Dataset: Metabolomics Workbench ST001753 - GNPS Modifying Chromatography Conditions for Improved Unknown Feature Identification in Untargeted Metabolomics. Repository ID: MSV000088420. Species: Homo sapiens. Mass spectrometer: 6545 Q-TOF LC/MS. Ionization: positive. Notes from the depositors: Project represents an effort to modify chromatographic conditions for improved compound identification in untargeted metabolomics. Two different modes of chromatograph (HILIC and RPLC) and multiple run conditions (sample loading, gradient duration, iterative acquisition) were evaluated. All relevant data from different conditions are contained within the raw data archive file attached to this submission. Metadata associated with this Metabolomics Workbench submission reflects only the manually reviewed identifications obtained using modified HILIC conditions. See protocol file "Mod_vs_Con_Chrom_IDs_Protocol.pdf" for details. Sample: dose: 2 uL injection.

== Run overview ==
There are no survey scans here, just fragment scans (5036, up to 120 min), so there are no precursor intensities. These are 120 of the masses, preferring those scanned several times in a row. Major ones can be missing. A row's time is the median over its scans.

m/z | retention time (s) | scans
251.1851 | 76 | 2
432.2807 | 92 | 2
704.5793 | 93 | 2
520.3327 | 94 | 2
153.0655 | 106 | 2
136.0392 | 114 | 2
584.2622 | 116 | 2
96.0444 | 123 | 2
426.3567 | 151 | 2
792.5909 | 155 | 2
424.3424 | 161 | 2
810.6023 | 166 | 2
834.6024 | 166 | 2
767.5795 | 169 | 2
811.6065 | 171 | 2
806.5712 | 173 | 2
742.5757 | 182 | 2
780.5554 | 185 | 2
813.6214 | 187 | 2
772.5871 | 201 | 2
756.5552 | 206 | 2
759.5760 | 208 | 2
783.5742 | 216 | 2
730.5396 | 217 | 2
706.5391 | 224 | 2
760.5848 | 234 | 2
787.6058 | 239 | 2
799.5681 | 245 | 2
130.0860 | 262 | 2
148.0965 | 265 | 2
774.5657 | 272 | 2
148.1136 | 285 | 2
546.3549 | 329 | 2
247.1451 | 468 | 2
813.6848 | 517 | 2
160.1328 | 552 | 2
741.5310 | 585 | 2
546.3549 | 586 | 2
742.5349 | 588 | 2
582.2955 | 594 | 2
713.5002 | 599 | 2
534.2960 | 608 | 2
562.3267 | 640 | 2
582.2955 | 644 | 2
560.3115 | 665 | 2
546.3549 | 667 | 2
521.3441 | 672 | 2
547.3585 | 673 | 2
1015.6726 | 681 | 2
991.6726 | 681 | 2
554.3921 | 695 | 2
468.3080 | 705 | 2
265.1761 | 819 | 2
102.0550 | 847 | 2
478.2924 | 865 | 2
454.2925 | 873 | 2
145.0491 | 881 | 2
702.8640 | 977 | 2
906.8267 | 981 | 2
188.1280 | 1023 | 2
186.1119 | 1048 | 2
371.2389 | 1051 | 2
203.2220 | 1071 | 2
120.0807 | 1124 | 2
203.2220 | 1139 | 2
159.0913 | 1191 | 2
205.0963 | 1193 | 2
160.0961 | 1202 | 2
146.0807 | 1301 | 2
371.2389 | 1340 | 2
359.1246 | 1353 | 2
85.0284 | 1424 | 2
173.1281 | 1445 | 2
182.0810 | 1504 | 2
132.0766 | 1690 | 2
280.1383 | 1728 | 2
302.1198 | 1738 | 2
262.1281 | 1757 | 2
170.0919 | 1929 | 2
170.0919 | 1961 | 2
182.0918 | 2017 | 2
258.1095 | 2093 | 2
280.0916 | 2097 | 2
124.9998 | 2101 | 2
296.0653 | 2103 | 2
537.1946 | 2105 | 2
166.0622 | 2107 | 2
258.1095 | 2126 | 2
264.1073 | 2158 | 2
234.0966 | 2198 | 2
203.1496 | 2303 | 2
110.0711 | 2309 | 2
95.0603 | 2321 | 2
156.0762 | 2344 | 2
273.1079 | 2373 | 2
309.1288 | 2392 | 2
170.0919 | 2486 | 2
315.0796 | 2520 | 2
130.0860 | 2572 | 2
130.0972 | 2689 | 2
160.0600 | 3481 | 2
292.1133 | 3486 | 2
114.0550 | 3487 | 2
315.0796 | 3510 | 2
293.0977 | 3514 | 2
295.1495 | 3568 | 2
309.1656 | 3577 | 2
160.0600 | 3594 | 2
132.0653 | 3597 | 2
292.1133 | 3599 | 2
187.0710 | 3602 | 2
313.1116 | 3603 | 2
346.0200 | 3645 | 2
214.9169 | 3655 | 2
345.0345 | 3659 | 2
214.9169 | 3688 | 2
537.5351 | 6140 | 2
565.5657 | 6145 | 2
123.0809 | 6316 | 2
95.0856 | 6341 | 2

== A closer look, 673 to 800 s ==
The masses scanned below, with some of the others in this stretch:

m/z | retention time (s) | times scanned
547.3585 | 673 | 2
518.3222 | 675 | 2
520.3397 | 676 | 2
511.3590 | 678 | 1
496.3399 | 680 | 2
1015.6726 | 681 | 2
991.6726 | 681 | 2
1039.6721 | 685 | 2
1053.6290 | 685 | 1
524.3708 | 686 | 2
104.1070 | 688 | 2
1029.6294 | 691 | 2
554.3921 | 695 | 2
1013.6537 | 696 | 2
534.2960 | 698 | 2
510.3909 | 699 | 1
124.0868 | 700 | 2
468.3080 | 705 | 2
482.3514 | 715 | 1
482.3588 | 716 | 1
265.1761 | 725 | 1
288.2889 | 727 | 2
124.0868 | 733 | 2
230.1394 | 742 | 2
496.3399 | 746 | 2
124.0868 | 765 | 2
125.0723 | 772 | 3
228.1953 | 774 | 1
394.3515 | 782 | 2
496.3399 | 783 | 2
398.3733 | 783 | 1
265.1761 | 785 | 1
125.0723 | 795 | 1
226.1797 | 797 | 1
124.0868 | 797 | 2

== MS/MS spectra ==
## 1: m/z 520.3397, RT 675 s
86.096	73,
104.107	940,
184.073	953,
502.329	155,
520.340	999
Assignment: lysophosphatidylcholine; LPC 18:2; C26H50NO7P; [M+H]+. Double-bond position and branching are not determined.
Peak formulas, by exact mass: 86.096 = C5H12N+; 104.107 = C5H14NO+; 184.073 = C5H15NO4P+; 502.329 = C26H49NO6P+ loss of H2O; 520.340 = precursor

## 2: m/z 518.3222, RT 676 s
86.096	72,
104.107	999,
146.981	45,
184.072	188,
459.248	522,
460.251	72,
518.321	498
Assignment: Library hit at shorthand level: LPC 16:0 | C24H50NO7P | [M+Na]+. Branching and the place of the chain on the backbone are not determined.
Peak formulas, by exact mass: 86.096 = C5H12N+; 104.107 = C5H14NO+; 146.981 = C2H5NaO4P+; 459.248 = C21H41NaO7P+ loss of C3H9N; 518.321 = precursor

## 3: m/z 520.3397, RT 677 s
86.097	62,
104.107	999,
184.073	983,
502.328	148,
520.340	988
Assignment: Fragments are those of a lysophosphatidylcholine. Mass fits LPC 18:2, C26H50NO7P, as [M+H]+.
Peak formulas, by exact mass: 86.097 = C5H12N+; 104.107 = C5H14NO+; 184.073 = C5H15NO4P+; 502.328 = C26H49NO6P+ loss of H2O; 520.340 = precursor

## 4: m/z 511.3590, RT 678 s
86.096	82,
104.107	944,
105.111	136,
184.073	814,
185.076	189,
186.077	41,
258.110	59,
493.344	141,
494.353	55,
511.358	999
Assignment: Small ions: 104.107 C5H14NO+, 86.096 C5H12N+. Commonly read as 104.107 (choline), though other structures fit. Formula: undetermined. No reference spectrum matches.

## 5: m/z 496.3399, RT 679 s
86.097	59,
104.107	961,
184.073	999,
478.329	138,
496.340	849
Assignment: lysophosphatidylcholine; LPC 16:0; C24H50NO7P; [M+H]+. The spectrum gives chain length, not branching or attachment site.
Peak formulas, by exact mass: 86.097 = C5H12N+; 104.107 = C5H14NO+; 184.073 = C5H15NO4P+; 478.329 = C24H49NO6P+ loss of H2O; 496.340 = precursor

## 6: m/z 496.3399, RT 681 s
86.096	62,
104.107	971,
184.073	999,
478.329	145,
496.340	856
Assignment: Level 3: LPC 16:0 | C24H50NO7P | [M+H]+.
Peak formulas, by exact mass: 86.096 = C5H12N+; 104.107 = C5H14NO+; 184.073 = C5H15NO4P+; 478.329 = C24H49NO6P+ loss of H2O; 496.340 = precursor

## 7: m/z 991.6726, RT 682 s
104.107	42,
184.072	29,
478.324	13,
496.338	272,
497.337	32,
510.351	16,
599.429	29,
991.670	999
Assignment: Ion formula probably C48H101N2O14P2+. Likely class: Glycerophospholipids.
Peak formulas, by exact mass: 104.107 = C5H14NO+; 184.072 = C5H15NO4P+; 991.670 = precursor

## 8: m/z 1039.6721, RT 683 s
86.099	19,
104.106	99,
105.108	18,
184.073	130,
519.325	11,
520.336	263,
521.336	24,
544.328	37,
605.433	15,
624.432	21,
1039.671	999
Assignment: Ion formula probably C52H101N2O14P2+.

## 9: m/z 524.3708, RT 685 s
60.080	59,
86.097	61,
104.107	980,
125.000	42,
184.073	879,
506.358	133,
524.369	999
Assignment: Fragments are those of a lysophosphatidylcholine. Mass fits LPC 18:0, C26H54NO7P, as [M+H]+.
Peak formulas, by exact mass: 60.080 = C3H10N+; 86.097 = C5H12N+; 104.107 = C5H14NO+; 125.000 = C2H6O4P+; 184.073 = C5H15NO4P+; 506.358 = C26H53NO6P+ loss of H2O; 524.369 = precursor

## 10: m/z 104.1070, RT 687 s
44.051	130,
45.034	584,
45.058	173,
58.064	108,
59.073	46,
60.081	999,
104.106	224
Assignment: [M]+ of Choline (C5H14NO); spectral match. C[N+](C)(C)CCO A positional isomer or stereoisomer could give the same spectrum.
Peak formulas, by exact mass: 45.034 = C2H5O+ loss of C3H9N; 58.064 = C3H8N+ dimethyliminium; 60.081 = C3H10N+ protonated trimethylamine; 104.106 = precursor

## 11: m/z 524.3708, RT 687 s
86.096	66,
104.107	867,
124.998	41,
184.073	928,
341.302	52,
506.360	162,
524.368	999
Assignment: LPC 18:0, C26H54NO7P, [M+H]+; lysophosphatidylcholine by its class-specific fragments. Branching and the place of the chain on the backbone are not determined.
Peak formulas, by exact mass: 86.096 = C5H12N+; 104.107 = C5H14NO+; 184.073 = C5H15NO4P+; 341.302 = C21H41O3+; 506.360 = C26H53NO6P+ loss of H2O; 524.368 = precursor

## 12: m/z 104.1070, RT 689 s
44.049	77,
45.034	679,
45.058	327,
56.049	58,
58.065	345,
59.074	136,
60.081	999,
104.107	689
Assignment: C5H14NO, seen as [M]+. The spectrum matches Choline, OCC[N+](C)(C)C (MSI level 2). A positional isomer or stereoisomer could give the same spectrum.
Peak formulas, by exact mass: 44.049 = C2H6N+ loss of C3H8O; 45.034 = C2H5O+ loss of C3H9N; 58.065 = C3H8N+ dimethyliminium; 60.081 = C3H10N+ protonated trimethylamine; 104.107 = precursor

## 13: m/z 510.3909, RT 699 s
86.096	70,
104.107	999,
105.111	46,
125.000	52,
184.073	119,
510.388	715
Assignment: LPC O-18:0, C26H56NO6P, [M+H]+ (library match). Compound class: ether lysophosphatidylcholine.
Peak formulas, by exact mass: 86.096 = C5H12N+; 104.107 = C5H14NO+; 125.000 = C2H6O4P+; 184.073 = C5H15NO4P+; 510.388 = precursor

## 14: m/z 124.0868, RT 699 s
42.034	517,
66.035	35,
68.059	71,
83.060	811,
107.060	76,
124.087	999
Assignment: Ion formula C6H10N3+; adduct and structure open.
Peak formulas, by exact mass: 42.034 = C2H4N+ loss of C4H6N2; 66.035 = C4H4N+ loss of C2H6N2; 83.060 = C4H7N2+ loss of C2H3N; 107.060 = C6H7N2+ loss of NH3; 124.087 = precursor

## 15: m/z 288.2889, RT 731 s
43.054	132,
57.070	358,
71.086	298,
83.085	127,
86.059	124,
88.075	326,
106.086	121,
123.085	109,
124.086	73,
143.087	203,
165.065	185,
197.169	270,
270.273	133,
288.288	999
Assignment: Ion formula C17H38NO2+; adduct and structure open.
Possible structures for C17H34O2 [M+NH4]+ (probability): FA 17:0, CCCCCCCCCCCCCCCCC(=O)O (8%); Methyl hexadecanoate, CCCCCCCCCCCCCCCC(=O)OC (7%); something else (85%)
Peak formulas, by exact mass: 43.054 = C3H7+; 57.070 = C4H9+; 71.086 = C5H11+; 83.085 = C6H11+; 86.059 = C4H8NO+; 88.075 = C4H10NO+; 106.086 = C4H12NO2+; 288.288 = precursor

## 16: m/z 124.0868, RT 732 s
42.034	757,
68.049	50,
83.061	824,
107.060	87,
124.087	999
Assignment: Ion formula C6H10N3+; adduct and structure open.
Peak formulas, by exact mass: 42.034 = C2H4N+ loss of C4H6N2; 68.049 = C4H6N+ loss of C2H4N2; 83.061 = C4H7N2+ loss of C2H3N; 107.060 = C6H7N2+ loss of NH3; 124.087 = precursor

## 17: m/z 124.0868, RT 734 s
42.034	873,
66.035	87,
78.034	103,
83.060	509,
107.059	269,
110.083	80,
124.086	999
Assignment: Ion formula C6H10N3+; adduct and structure open.
Peak formulas, by exact mass: 42.034 = C2H4N+ loss of C4H6N2; 66.035 = C4H4N+ loss of C2H6N2; 78.034 = C5H4N+ loss of CH6N2; 83.060 = C4H7N2+ loss of C2H3N; 107.059 = C6H7N2+ loss of NH3; 124.086 = precursor

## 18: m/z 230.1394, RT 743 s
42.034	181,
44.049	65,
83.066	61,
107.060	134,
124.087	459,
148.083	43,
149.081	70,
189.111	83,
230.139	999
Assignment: Ion formula C12H16N5+; adduct and structure open. Likely class: Diazines.
Peak formulas, by exact mass: 42.034 = C2H4N+; 44.049 = C2H6N+; 107.060 = C6H7N2+; 124.087 = C6H10N3+; 230.139 = precursor

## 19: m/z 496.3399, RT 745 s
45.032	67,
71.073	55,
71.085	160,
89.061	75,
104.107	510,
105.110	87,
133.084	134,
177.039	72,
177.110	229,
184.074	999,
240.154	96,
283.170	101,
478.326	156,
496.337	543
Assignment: lysophosphatidylcholine; LPC 16:0; C24H50NO7P; [M+H]+.
Peak formulas, by exact mass: 71.085 = C5H11+; 104.107 = C5H14NO+; 184.074 = C5H15NO4P+; 478.326 = C24H49NO6P+ loss of H2O; 496.337 = precursor

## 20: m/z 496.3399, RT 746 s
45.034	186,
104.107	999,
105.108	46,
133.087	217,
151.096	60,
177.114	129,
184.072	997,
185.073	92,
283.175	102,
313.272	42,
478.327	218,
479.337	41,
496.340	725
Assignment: lysophosphatidylcholine; LPC 16:0; C24H50NO7P; [M+H]+. Branching and the place of the chain on the backbone are not determined.
Peak formulas, by exact mass: 45.034 = C2H5O+; 104.107 = C5H14NO+; 151.096 = C6H15O4+; 184.072 = C5H15NO4P+; 313.272 = C19H37O3+; 478.327 = C24H49NO6P+ loss of H2O; 496.340 = precursor

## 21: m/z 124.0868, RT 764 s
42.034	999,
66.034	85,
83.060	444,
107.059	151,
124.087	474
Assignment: Ion formula C6H10N3+; adduct and structure open.
Peak formulas, by exact mass: 42.034 = C2H4N+ loss of C4H6N2; 66.034 = C4H4N+ loss of C2H6N2; 83.060 = C4H7N2+ loss of C2H3N; 107.059 = C6H7N2+ loss of NH3; 124.087 = precursor

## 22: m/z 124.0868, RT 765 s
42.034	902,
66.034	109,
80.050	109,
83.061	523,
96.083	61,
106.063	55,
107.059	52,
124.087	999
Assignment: Ion formula C6H10N3+; adduct and structure open.
Peak formulas, by exact mass: 42.034 = C2H4N+ loss of C4H6N2; 66.034 = C4H4N+ loss of C2H6N2; 83.061 = C4H7N2+ loss of C2H3N; 124.087 = precursor

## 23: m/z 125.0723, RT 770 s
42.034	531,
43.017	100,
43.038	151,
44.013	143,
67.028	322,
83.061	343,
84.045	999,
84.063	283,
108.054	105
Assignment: Ion formula C6H9N2O+; adduct and structure open.
Peak formulas, by exact mass: 42.034 = C2H4N+ loss of C4H5NO; 43.017 = C2H3O+ loss of C4H6N2; 44.013 = CH2NO+ loss of C5H7N; 67.028 = C3H3N2+ loss of C3H6O; 83.061 = C4H7N2+ loss of C2H2O; 84.045 = C4H6NO+ loss of C2H3N

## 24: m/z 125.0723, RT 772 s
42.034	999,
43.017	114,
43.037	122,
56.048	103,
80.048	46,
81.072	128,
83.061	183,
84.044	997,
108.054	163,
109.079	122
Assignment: Ion formula C6H9N2O+; adduct and structure open.
Peak formulas, by exact mass: 42.034 = C2H4N+ loss of C4H5NO; 43.017 = C2H3O+ loss of C4H6N2; 56.048 = C3H6N+ loss of C3H3NO; 84.044 = C4H6NO+ loss of C2H3N

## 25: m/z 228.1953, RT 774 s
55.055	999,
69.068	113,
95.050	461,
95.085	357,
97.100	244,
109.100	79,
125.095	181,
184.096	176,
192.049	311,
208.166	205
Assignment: Ion formula C13H26NO2+; adduct and structure open.
Peak formulas, by exact mass: 55.055 = C4H7+; 95.085 = C7H11+; 109.100 = C8H13+; 125.095 = C8H13O+

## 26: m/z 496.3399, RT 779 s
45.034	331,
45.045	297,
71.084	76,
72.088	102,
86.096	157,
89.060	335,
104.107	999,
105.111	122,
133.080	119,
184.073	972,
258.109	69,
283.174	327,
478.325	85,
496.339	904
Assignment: lysophosphatidylcholine; LPC 16:0; C24H50NO7P; [M+H]+. The spectrum gives chain length, not branching or attachment site.
Peak formulas, by exact mass: 86.096 = C5H12N+; 104.107 = C5H14NO+; 184.073 = C5H15NO4P+; 258.109 = C8H21NO6P+; 478.325 = C24H49NO6P+ loss of H2O; 496.339 = precursor

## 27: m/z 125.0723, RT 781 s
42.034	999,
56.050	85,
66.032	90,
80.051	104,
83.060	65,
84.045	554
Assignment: Ion formula C6H9N2O+; adduct and structure open.
Peak formulas, by exact mass: 42.034 = C2H4N+ loss of C4H5NO; 56.050 = C3H6N+ loss of C3H3NO; 83.060 = C4H7N2+ loss of C2H2O; 84.045 = C4H6NO+ loss of C2H3N

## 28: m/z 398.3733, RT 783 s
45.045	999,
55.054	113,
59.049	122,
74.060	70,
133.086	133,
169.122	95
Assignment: Ranked ion formulas (unconfirmed): C23H48N3O2+ 0.72. If right, neutral C23H47N3O2, [M+H]+. Assuming C23H48N3O2+: fragment formulas: 169.122 C10H17O2+, 74.060 C3H8NO+, 59.049 C3H7O+, 55.054 C4H7+. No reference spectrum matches.

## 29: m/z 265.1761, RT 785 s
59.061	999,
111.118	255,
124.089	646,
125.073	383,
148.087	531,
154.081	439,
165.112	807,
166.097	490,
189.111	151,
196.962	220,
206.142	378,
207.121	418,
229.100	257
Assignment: Small ions: 166.097 C8H12N3O+, 59.061 C2H7N2+. Formula: undetermined. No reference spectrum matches.

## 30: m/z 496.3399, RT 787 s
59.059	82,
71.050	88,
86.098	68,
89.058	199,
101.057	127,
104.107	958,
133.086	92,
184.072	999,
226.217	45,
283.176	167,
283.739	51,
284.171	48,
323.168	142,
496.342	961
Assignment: lysophosphatidylcholine; LPC 16:0; C24H50NO7P; [M+H]+.
Peak formulas, by exact mass: 71.050 = C4H7O+; 104.107 = C5H14NO+; 496.342 = precursor

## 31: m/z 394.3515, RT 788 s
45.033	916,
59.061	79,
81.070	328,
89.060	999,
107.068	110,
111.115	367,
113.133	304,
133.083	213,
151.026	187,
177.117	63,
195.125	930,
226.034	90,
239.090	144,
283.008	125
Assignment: Ion formula probably C21H48NO5+. This spectrum alone may not be enough to confirm it.

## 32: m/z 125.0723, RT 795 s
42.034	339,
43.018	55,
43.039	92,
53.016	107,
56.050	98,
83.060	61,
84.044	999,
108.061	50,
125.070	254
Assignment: Ion formula C6H9N2O+; adduct and structure open.
Peak formulas, by exact mass: 42.034 = C2H4N+ loss of C4H5NO; 43.018 = C2H3O+ loss of C4H6N2; 56.050 = C3H6N+ loss of C3H3NO; 83.060 = C4H7N2+ loss of C2H2O; 84.044 = C4H6NO+ loss of C2H3N; 125.070 = precursor

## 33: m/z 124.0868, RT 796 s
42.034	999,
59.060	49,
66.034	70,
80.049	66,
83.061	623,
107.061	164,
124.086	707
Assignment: Ion formula C6H10N3+; adduct and structure open.
Peak formulas, by exact mass: 42.034 = C2H4N+ loss of C4H6N2; 59.060 = C2H7N2+ loss of C4H3N; 66.034 = C4H4N+ loss of C2H6N2; 80.049 = C5H6N+ loss of CH4N2; 83.061 = C4H7N2+ loss of C2H3N; 107.061 = C6H7N2+ loss of NH3; 124.086 = precursor

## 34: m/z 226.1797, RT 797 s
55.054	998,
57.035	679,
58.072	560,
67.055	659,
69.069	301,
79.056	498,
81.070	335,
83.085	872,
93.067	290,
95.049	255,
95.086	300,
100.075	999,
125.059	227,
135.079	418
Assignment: Ion formula C13H24NO2+; adduct and structure open.
Peak formulas, by exact mass: 55.054 = C4H7+; 67.055 = C5H7+; 69.069 = C5H9+; 81.070 = C6H9+; 83.085 = C6H11+; 95.049 = C6H7O+; 95.086 = C7H11+; 100.075 = C5H10NO+; 125.059 = C7H9O2+

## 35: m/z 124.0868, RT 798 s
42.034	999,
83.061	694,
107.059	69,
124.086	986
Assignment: Ion formula C6H10N3+; adduct and structure open.
Peak formulas, by exact mass: 42.034 = C2H4N+ loss of C4H6N2; 83.061 = C4H7N2+ loss of C2H3N; 124.086 = precursor

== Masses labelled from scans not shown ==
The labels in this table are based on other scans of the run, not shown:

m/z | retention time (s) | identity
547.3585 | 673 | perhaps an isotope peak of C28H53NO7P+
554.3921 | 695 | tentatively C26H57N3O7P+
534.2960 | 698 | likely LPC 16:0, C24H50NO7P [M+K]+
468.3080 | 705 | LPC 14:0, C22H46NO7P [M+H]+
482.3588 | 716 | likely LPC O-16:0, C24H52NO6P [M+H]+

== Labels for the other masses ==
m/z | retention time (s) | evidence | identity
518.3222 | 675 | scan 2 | putatively LPC 16:0, C24H50NO7P [M+Na]+
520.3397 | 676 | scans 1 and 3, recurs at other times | LPC 18:2, C26H50NO7P [M+H]+ (perhaps background, or a peak's tail)
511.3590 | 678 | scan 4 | no label
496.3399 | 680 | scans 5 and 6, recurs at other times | LPC 16:0, C24H50NO7P [M+H]+ (perhaps background, or a peak's tail)
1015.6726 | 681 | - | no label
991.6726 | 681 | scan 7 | tentatively C48H101N2O14P2+
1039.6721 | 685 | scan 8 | tentatively C52H101N2O14P2+
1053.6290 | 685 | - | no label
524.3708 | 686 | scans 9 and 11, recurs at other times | LPC 18:0, C26H54NO7P [M+H]+ (perhaps background, or a peak's tail)
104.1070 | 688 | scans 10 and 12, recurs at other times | putatively Choline, C5H14NO [M]+ (perhaps background, or a peak's tail)
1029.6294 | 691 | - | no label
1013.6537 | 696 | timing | probably [2M+Na]+ of the molecule that gives 534.2960 (likely LPC 16:0)
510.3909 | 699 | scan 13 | putatively LPC O-18:0, C26H56NO6P [M+H]+
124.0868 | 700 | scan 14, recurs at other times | C6H10N3+ (perhaps background, or a peak's tail)
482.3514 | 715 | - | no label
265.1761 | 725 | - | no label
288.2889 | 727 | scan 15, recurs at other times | C17H38NO2+ (perhaps background, or a peak's tail)
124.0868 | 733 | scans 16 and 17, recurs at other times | C6H10N3+ (perhaps background, or a peak's tail)
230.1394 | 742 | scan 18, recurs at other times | C12H16N5+ (perhaps background, or a peak's tail)
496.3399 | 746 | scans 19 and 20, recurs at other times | LPC 16:0, C24H50NO7P [M+H]+ (perhaps background, or a peak's tail)
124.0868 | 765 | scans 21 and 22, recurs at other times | C6H10N3+ (perhaps background, or a peak's tail)
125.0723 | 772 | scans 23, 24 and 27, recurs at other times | C6H9N2O+ (perhaps background, or a peak's tail)
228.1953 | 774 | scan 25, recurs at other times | C13H26NO2+ (perhaps background, or a peak's tail)
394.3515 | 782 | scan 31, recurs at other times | tentatively C21H48NO5+ (perhaps background, or a peak's tail)
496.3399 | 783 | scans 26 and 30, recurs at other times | LPC 16:0, C24H50NO7P [M+H]+ (perhaps background, or a peak's tail)
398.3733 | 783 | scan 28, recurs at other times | no label (perhaps background, or a peak's tail)
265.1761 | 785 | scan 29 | no label
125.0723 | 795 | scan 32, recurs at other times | C6H9N2O+ (perhaps background, or a peak's tail)
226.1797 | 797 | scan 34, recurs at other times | C13H24NO2+ (perhaps background, or a peak's tail)
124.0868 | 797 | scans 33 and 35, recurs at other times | C6H10N3+ (perhaps background, or a peak's tail)

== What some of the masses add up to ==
- At 698 s, 2 masses probably come from one molecule, likely LPC 16:0 (C24H50NO7P): 534.2960 [M+K]+ and 1013.6537 [2M+Na]+.